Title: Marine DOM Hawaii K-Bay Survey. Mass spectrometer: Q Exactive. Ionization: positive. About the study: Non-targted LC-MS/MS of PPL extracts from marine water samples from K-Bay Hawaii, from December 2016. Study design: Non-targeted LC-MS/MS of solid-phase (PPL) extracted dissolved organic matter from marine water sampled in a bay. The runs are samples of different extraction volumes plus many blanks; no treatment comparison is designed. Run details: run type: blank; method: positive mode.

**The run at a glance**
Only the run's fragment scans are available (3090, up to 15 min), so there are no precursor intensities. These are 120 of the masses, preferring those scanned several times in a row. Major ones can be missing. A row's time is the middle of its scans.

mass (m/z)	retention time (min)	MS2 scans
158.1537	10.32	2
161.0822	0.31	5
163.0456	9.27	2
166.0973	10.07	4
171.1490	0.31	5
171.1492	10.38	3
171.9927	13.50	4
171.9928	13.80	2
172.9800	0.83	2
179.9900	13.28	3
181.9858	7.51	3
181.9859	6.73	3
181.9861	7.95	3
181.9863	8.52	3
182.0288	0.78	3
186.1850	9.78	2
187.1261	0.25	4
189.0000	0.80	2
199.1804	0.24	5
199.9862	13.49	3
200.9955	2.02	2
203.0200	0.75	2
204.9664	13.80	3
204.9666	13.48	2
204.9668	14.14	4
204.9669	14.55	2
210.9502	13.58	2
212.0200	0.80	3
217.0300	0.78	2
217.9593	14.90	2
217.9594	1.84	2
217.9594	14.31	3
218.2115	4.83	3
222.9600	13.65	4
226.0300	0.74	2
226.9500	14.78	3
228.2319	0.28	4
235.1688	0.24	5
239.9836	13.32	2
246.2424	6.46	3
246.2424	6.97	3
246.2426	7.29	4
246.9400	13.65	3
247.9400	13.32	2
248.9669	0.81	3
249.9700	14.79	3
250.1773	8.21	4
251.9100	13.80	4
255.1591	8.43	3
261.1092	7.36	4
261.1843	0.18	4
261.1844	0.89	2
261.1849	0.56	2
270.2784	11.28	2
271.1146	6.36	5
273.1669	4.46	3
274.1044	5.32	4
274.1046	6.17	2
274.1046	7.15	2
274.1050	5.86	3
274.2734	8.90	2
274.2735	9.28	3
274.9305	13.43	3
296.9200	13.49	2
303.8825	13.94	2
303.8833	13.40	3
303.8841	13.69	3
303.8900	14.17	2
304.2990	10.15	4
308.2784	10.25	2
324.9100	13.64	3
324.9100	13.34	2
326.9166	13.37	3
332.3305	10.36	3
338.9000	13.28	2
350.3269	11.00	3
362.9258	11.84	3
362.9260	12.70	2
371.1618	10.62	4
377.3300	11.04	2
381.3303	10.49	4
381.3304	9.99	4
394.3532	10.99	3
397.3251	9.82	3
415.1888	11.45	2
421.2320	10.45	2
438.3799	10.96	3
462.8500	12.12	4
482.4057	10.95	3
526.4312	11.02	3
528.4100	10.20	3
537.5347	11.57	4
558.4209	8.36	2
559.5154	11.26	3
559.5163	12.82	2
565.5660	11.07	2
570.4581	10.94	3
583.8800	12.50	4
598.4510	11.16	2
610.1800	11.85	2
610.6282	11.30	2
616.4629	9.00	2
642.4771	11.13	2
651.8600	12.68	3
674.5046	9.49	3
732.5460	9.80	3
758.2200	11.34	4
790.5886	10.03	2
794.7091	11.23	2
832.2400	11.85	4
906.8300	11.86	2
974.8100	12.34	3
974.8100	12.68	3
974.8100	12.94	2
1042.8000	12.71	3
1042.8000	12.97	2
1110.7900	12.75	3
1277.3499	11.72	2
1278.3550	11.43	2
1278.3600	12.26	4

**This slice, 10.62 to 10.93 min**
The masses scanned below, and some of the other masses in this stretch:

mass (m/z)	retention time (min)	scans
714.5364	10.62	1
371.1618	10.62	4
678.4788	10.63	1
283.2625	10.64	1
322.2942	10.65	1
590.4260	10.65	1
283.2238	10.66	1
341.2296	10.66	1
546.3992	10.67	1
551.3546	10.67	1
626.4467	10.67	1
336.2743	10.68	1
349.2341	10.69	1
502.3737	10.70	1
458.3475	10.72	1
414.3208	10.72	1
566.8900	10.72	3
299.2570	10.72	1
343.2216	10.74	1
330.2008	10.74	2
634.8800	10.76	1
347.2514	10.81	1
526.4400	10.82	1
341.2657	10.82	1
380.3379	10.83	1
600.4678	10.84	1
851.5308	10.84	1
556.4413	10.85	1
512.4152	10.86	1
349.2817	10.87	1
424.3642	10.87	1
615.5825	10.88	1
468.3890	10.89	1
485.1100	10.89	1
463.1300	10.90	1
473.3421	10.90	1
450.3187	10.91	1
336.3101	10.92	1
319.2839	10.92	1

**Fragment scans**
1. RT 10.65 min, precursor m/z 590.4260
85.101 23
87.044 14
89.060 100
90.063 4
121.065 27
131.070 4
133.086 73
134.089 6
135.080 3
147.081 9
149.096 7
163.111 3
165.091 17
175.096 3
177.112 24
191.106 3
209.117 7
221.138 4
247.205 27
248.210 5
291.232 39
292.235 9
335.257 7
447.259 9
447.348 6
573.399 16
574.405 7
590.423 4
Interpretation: Tentatively CCCCCCCCCc1ccc(OCCOCCOCCOCCOCCOCCOCCOCCO)cc1 or a related isomer (C31H56O9, [M+NH4]+). Likely class: Phenol ethers.
Structure candidates for C31H56O9 [M+NH4]+, most likely first:
CCCCCCCCCc1ccc(OCCOCCOCCOCCOCCOCCOCCOCCO)cc1 30%
CCCCCCC(C)(C)c1ccc(OCCOCCOCCOCCOCCOCCOCCOCCO)cc1 20%
not listed 50%
Peak assignments:
590.423 precursor
573.399 C31H57O9+ (NH3 lost)
447.348 C28H47O4+
447.259 C22H39O9+ (C9H21N lost)
291.232 C19H31O2+
247.205 C17H27O+
209.117 C12H17O3+
165.091 C10H13O2+
149.096 C10H13O+
147.081 C10H11O+
131.070 C6H11O3+
121.065 C8H9O+
87.044 C4H7O2+
85.101 C6H13+

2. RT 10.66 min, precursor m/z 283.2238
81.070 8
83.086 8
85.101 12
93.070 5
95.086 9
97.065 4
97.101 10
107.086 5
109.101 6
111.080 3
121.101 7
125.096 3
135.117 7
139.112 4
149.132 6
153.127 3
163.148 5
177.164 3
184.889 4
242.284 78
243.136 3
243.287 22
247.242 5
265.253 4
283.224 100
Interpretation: Ion formula probably C15H32NaO3+. Another ion of the same compound would help confirm this.

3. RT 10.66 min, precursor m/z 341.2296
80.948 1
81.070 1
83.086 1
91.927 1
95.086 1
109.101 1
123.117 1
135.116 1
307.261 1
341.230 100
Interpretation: Ion formula probably C17H34NaO5+.
Peak assignments:
341.230 precursor
135.116 C10H15+
123.117 C9H15+
109.101 C8H13+
95.086 C7H11+
83.086 C6H11+
81.070 C6H9+

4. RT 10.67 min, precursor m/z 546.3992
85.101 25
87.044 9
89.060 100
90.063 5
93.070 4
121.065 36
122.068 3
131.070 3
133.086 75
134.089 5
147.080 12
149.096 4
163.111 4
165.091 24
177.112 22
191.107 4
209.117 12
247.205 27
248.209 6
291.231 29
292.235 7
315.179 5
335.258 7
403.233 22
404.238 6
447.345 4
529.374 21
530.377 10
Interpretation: Tentatively CCCCCCCCCc1ccc(OCCOCCOCCOCCOCCOCCOCCO)cc1 or a related isomer (C29H52O8, [M+NH4]+). Likely class: Benzene and substituted derivatives.
Structure candidates for C29H52O8 [M+NH4]+, most likely first:
CCCCCCCCCc1ccc(OCCOCCOCCOCCOCCOCCOCCO)cc1 22%
CCCCCCC(C)(C)c1ccc(OCCOCCOCCOCCOCCOCCOCCO)cc1 18%
not listed 60%
Peak assignments:
529.374 C29H53O8+ (NH3 lost)
447.345 C28H47O4+
403.233 C20H35O8+ (C9H21N lost)
315.179 C16H27O6+
291.231 C19H31O2+
247.205 C17H27O+
209.117 C12H17O3+
191.107 C12H15O2+
165.091 C10H13O2+
147.080 C10H11O+
121.065 C8H9O+
93.070 C7H9+
87.044 C4H7O2+
85.101 C6H13+

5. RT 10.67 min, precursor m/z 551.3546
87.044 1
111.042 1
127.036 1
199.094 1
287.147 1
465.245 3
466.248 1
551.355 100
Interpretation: Appears at about the same time as scan 4, and together they fit one molecule, C29H52O8, as [M+NH4]+ there and [M+Na]+ here. The ion is then C29H52NaO8+.
Structure candidates for C29H52O8 [M+Na]+, most likely first:
CCCCCCC(C)(C)c1ccc(OCCOCCOCCOCCOCCOCCOCCO)cc1 44%
CCC(C)(C)CC(C)(C)c1ccc(OCCOCCOCCOCCOCCOCCOCCO)cc1 (in silico) 3%
not listed 53%
Peak assignments:
551.355 precursor
465.245 C23H38NaO8+ (C6H14 lost)
199.094 C8H16NaO4+
127.036 C4H8NaO3+
111.042 C4H8NaO2+
87.044 C4H7O2+

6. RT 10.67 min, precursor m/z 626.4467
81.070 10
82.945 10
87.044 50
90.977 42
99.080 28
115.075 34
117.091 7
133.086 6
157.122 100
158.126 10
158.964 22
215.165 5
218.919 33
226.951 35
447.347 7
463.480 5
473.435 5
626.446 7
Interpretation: Likely formula C31H60O11 ([M+NH4]+, ion C31H64NO11+).
Peak assignments:
626.446 precursor
447.347 C28H47O4+
215.165 C12H23O3+
157.122 C9H17O2+
133.086 C6H13O3+
117.091 C6H13O2+
115.075 C6H11O2+
99.080 C6H11O+
87.044 C4H7O2+
81.070 C6H9+

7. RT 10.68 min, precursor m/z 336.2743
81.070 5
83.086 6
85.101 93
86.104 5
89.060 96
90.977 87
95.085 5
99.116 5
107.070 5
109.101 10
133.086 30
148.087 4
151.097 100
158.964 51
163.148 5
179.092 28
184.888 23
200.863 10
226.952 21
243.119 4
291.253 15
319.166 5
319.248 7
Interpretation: Likely formula C17H34O5 ([M+NH4]+, ion C17H38NO5+).
Structure candidates for C17H34O5 [M+NH4]+, most likely first:
CCCCCCCCCCOCCOCCOCCOC=O (in silico) 16%
not listed 84%
Peak assignments:
319.248 C17H35O5+ (NH3 lost)
291.253 C16H35O4+ (CH3NO lost)
179.092 C7H15O5+ (C10H23N lost)
163.148 C12H19+
151.097 C6H15O4+ (C11H23NO lost)
109.101 C8H13+
107.070 C4H11O3+
99.116 C7H15+
95.085 C7H11+
85.101 C6H13+
83.086 C6H11+
81.070 C6H9+

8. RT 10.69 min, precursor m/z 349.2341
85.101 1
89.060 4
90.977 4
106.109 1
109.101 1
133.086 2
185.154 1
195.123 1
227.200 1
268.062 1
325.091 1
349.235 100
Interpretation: Unknown.

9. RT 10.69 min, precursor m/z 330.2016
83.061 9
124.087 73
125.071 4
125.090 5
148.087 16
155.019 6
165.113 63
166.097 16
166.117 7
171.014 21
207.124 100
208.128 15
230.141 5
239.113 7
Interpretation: Candidate ion formulas, none certain: C15H28N3O5+, score 0.17.

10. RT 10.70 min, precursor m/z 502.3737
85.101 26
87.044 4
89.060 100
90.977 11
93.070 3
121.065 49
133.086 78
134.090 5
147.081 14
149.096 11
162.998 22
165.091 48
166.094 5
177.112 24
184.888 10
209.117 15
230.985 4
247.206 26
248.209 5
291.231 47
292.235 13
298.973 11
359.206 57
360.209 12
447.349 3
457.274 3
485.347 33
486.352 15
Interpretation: Likely formula C27H48O7 ([M+NH4]+, ion C27H52NO7+).
Structure candidates for C27H48O7 [M+NH4]+, most likely first:
CCCCCCC(C)(C)c1ccc(OCCOCCOCCOCCOCCOCCO)cc1 21%
CCCCCCCCCc1ccc(OCCOCCOCCOCCOCCOCCO)cc1 14%
not listed 65%
Peak assignments:
485.347 C27H49O7+ (NH3 lost)
359.206 C18H31O7+ (C9H21N lost)
247.206 C17H27O+
209.117 C12H17O3+
165.091 C10H13O2+
149.096 C10H13O+
147.081 C10H11O+
121.065 C8H9O+
85.101 C6H13+

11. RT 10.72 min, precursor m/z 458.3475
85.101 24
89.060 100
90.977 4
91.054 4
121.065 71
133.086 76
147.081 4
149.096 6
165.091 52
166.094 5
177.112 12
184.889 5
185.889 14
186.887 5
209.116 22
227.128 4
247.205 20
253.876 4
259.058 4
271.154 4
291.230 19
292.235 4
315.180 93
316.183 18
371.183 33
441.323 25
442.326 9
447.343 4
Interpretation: Likely formula C25H44O6 ([M+NH4]+, ion C25H48NO6+). Likely class: Benzene and substituted derivatives.
Structure candidates for C25H44O6 [M+NH4]+, most likely first:
CCCCCCC(C)(C)c1ccc(OCCOCCOCCOCCOCCO)cc1 28%
CCCCCCCCCc1ccc(OCCOCCOCCOCCOCCO)cc1 14%
not listed 58%
Peak assignments:
441.323 C25H45O6+ (NH3 lost)
315.180 C16H27O6+ (C9H21N lost)
271.154 C14H23O5+ (C11H25NO lost)
247.205 C17H27O+
227.128 C12H19O4+
209.116 C12H17O3+
165.091 C10H13O2+
149.096 C10H13O+
147.081 C10H11O+
121.065 C8H9O+
85.101 C6H13+

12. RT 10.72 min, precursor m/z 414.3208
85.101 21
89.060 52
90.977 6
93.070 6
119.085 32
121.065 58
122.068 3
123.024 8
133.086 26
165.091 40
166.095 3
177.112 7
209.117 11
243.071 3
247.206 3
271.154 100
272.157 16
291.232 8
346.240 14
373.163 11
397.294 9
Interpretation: Tentatively nonoxynol 4, CCCCCCCCCc1ccc(OCCOCCOCCOCCO)cc1 or a related isomer (C23H40O5, [M+NH4]+).
Peak assignments:
397.294 C23H41O5+ (NH3 lost)
271.154 C14H23O5+ (C9H21N lost)
209.117 C12H17O3+
165.091 C10H13O2+
121.065 C8H9O+
119.085 C9H11+
93.070 C7H9+
85.101 C6H13+

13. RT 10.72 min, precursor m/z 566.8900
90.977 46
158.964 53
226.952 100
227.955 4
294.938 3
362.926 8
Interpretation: Reads as salt cluster ion.

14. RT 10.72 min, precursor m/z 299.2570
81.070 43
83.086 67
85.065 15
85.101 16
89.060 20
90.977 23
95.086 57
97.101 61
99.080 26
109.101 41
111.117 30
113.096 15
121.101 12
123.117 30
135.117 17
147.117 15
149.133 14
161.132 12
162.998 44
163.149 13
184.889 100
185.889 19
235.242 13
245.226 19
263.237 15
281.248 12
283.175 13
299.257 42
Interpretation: Likely formula C18H34O3 ([M+H]+, ion C18H35O3+). A better scan would help confirm this.
Structure candidates for C18H34O3 [M+H]+, most likely first:
FA 18:1+1O, CCCCCCCCC1OC1CCCCCCCC(=O)O 28%
10-Oxooctadecanoic acid, CCCCCCCCC(=O)CCCCCCCCC(=O)O 4%
12-Oxooctadecanoic acid, CCCCCCC(=O)CCCCCCCCCCC(=O)O 3%
not listed 65%
Peak assignments:
299.257 precursor
281.248 C18H33O2+ (H2O lost)
263.237 C18H31O+ (2 H2O lost)
245.226 C18H29+ (3 H2O lost)
235.242 C17H31+ (CH2O2 + H2O lost)
163.149 C12H19+
161.132 C12H17+
149.133 C11H17+
147.117 C11H15+
135.117 C10H15+
123.117 C9H15+ (C9H20O3 lost)
121.101 C9H13+
113.096 C7H13O+ (C11H22O2 lost)
111.117 C8H15+ (C10H20O3 lost)
109.101 C8H13+ (C10H22O3 lost)
99.080 C6H11O+
97.101 C7H13+
95.086 C7H11+
85.101 C6H13+
85.065 C5H9O+
83.086 C6H11+
81.070 C6H9+

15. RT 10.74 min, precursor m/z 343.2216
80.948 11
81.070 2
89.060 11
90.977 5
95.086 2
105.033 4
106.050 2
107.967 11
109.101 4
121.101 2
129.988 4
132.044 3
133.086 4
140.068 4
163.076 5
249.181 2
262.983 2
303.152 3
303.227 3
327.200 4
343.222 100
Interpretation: Elutes with scan 14, and the two masses fit one molecule, C18H34O3, as [M+H]+ there and [M+2Na-H]+ here. Going by this scan only: Unknown.

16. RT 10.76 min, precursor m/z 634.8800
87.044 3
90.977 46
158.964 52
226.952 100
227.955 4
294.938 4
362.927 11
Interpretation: Reads as salt cluster ion.

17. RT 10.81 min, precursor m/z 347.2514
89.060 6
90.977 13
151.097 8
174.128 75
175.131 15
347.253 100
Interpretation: The ion at 174.128 would be the monomer if this is a proton-bound dimer.

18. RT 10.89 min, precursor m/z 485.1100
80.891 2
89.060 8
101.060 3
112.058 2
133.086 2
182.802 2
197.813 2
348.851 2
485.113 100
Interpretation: The ion is C23H21F3N2NaO3S+. Another ion of the same compound would help confirm this.
Peak assignments:
485.113 precursor
112.058 C3H8F2NO+
101.060 C5H9O2+

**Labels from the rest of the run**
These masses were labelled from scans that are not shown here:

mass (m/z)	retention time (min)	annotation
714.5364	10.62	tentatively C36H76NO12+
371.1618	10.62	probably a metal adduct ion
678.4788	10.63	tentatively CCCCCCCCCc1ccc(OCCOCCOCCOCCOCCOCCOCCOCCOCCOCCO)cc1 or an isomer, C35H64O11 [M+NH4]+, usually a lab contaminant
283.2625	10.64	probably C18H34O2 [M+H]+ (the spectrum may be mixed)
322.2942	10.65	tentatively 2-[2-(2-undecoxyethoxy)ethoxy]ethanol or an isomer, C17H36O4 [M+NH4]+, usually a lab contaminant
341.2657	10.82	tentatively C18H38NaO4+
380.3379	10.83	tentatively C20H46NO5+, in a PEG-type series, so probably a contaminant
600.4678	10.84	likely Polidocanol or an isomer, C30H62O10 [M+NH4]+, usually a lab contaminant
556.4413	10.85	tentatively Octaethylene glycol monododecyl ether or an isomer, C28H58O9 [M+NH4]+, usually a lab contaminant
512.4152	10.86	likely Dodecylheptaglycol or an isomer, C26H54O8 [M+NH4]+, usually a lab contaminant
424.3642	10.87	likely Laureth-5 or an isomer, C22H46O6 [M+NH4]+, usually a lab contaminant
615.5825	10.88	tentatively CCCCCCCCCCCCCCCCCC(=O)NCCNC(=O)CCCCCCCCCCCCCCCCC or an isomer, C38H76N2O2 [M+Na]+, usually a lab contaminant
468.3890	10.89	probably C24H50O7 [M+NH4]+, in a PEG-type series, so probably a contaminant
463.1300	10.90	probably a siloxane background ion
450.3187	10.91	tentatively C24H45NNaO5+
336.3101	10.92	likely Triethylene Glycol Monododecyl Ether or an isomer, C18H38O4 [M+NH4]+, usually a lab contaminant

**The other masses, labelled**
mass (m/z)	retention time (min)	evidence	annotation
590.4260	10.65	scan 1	tentatively CCCCCCCCCc1ccc(OCCOCCOCCOCCOCCOCCOCCOCCO)cc1 or an isomer, C31H56O9 [M+NH4]+, usually a lab contaminant
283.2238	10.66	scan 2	tentatively C15H32NaO3+
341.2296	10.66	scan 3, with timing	probably [M+Na]+ of the molecule that gives 336.2743 (C17H34O5)
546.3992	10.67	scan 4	tentatively CCCCCCCCCc1ccc(OCCOCCOCCOCCOCCOCCOCCO)cc1 or an isomer, C29H52O8 [M+NH4]+, usually a lab contaminant
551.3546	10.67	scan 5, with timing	probably [M+Na]+ of the molecule that gives 546.3992 (tentatively CCCCCCCCCc1ccc(OCCOCCOCCOCCOCCOCCOCCO)cc1 or an isomer), usually a lab contaminant
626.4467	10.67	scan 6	probably C31H60O11 [M+NH4]+
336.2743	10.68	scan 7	probably C17H34O5 [M+NH4]+
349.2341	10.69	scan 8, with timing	probably [M+2Na-H]+ of the molecule that gives 322.2942 (tentatively 2-[2-(2-undecoxyethoxy)ethoxy]ethanol or an isomer), usually a lab contaminant
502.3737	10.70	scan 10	probably C27H48O7 [M+NH4]+, in a PEG-type series, so probably a contaminant
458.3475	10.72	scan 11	probably C25H44O6 [M+NH4]+, in a PEG-type series, so probably a contaminant
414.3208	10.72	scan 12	tentatively nonoxynol 4 or an isomer, C23H40O5 [M+NH4]+, usually a lab contaminant
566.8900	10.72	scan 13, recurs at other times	probably a salt cluster ion (perhaps background, or a peak's tail)
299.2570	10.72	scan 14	probably C18H34O3 [M+H]+
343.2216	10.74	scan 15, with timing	probably [M+2Na-H]+ of the molecule that gives 299.2570 (C18H34O3)
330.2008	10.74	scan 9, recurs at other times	no label (perhaps background, or a peak's tail)
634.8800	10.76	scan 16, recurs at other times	probably a salt cluster ion (perhaps background, or a peak's tail)
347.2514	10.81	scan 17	no label
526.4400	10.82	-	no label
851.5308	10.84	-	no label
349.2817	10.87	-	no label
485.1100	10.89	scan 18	probably C23H21F3N2NaO3S+
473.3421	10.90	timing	probably [M+Na]+ of the molecule that gives 468.3890 (C24H50O7), in a PEG-type series, so probably a contaminant
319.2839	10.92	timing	probably [M+H]+ of the molecule that gives 336.3101 (likely Triethylene Glycol Monododecyl Ether or an isomer), usually a lab contaminant

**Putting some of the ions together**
- At 10.65 min, 2 masses probably come from one molecule, tentatively 2-[2-(2-undecoxyethoxy)ethoxy]ethanol or an isomer (C17H36O4), usually a lab contaminant: 322.2942 [M+NH4]+ and 349.2341 [M+2Na-H]+.
- At 10.67 min, 2 masses probably come from one molecule, tentatively CCCCCCCCCc1ccc(OCCOCCOCCOCCOCCOCCOCCO)cc1 or an isomer (C29H52O8), usually a lab contaminant: 546.3992 [M+NH4]+ and 551.3546 [M+Na]+.
- At 10.68 min, 2 masses probably come from one molecule, C17H34O5: 336.2743 [M+NH4]+ and 341.2296 [M+Na]+.
- At 10.72 min, 2 masses probably come from one molecule, C18H34O3: 299.2570 [M+H]+ and 343.2216 [M+2Na-H]+.
- At 10.89 min, 2 masses probably come from one molecule, C24H50O7, in a PEG-type series, so probably a contaminant: 468.3890 [M+NH4]+ and 473.3421 [M+Na]+.
- At 10.92 min, 2 masses probably come from one molecule, likely Triethylene Glycol Monododecyl Ether or an isomer (C18H38O4), usually a lab contaminant: 336.3101 [M+NH4]+ and 319.2839 [M+H]+.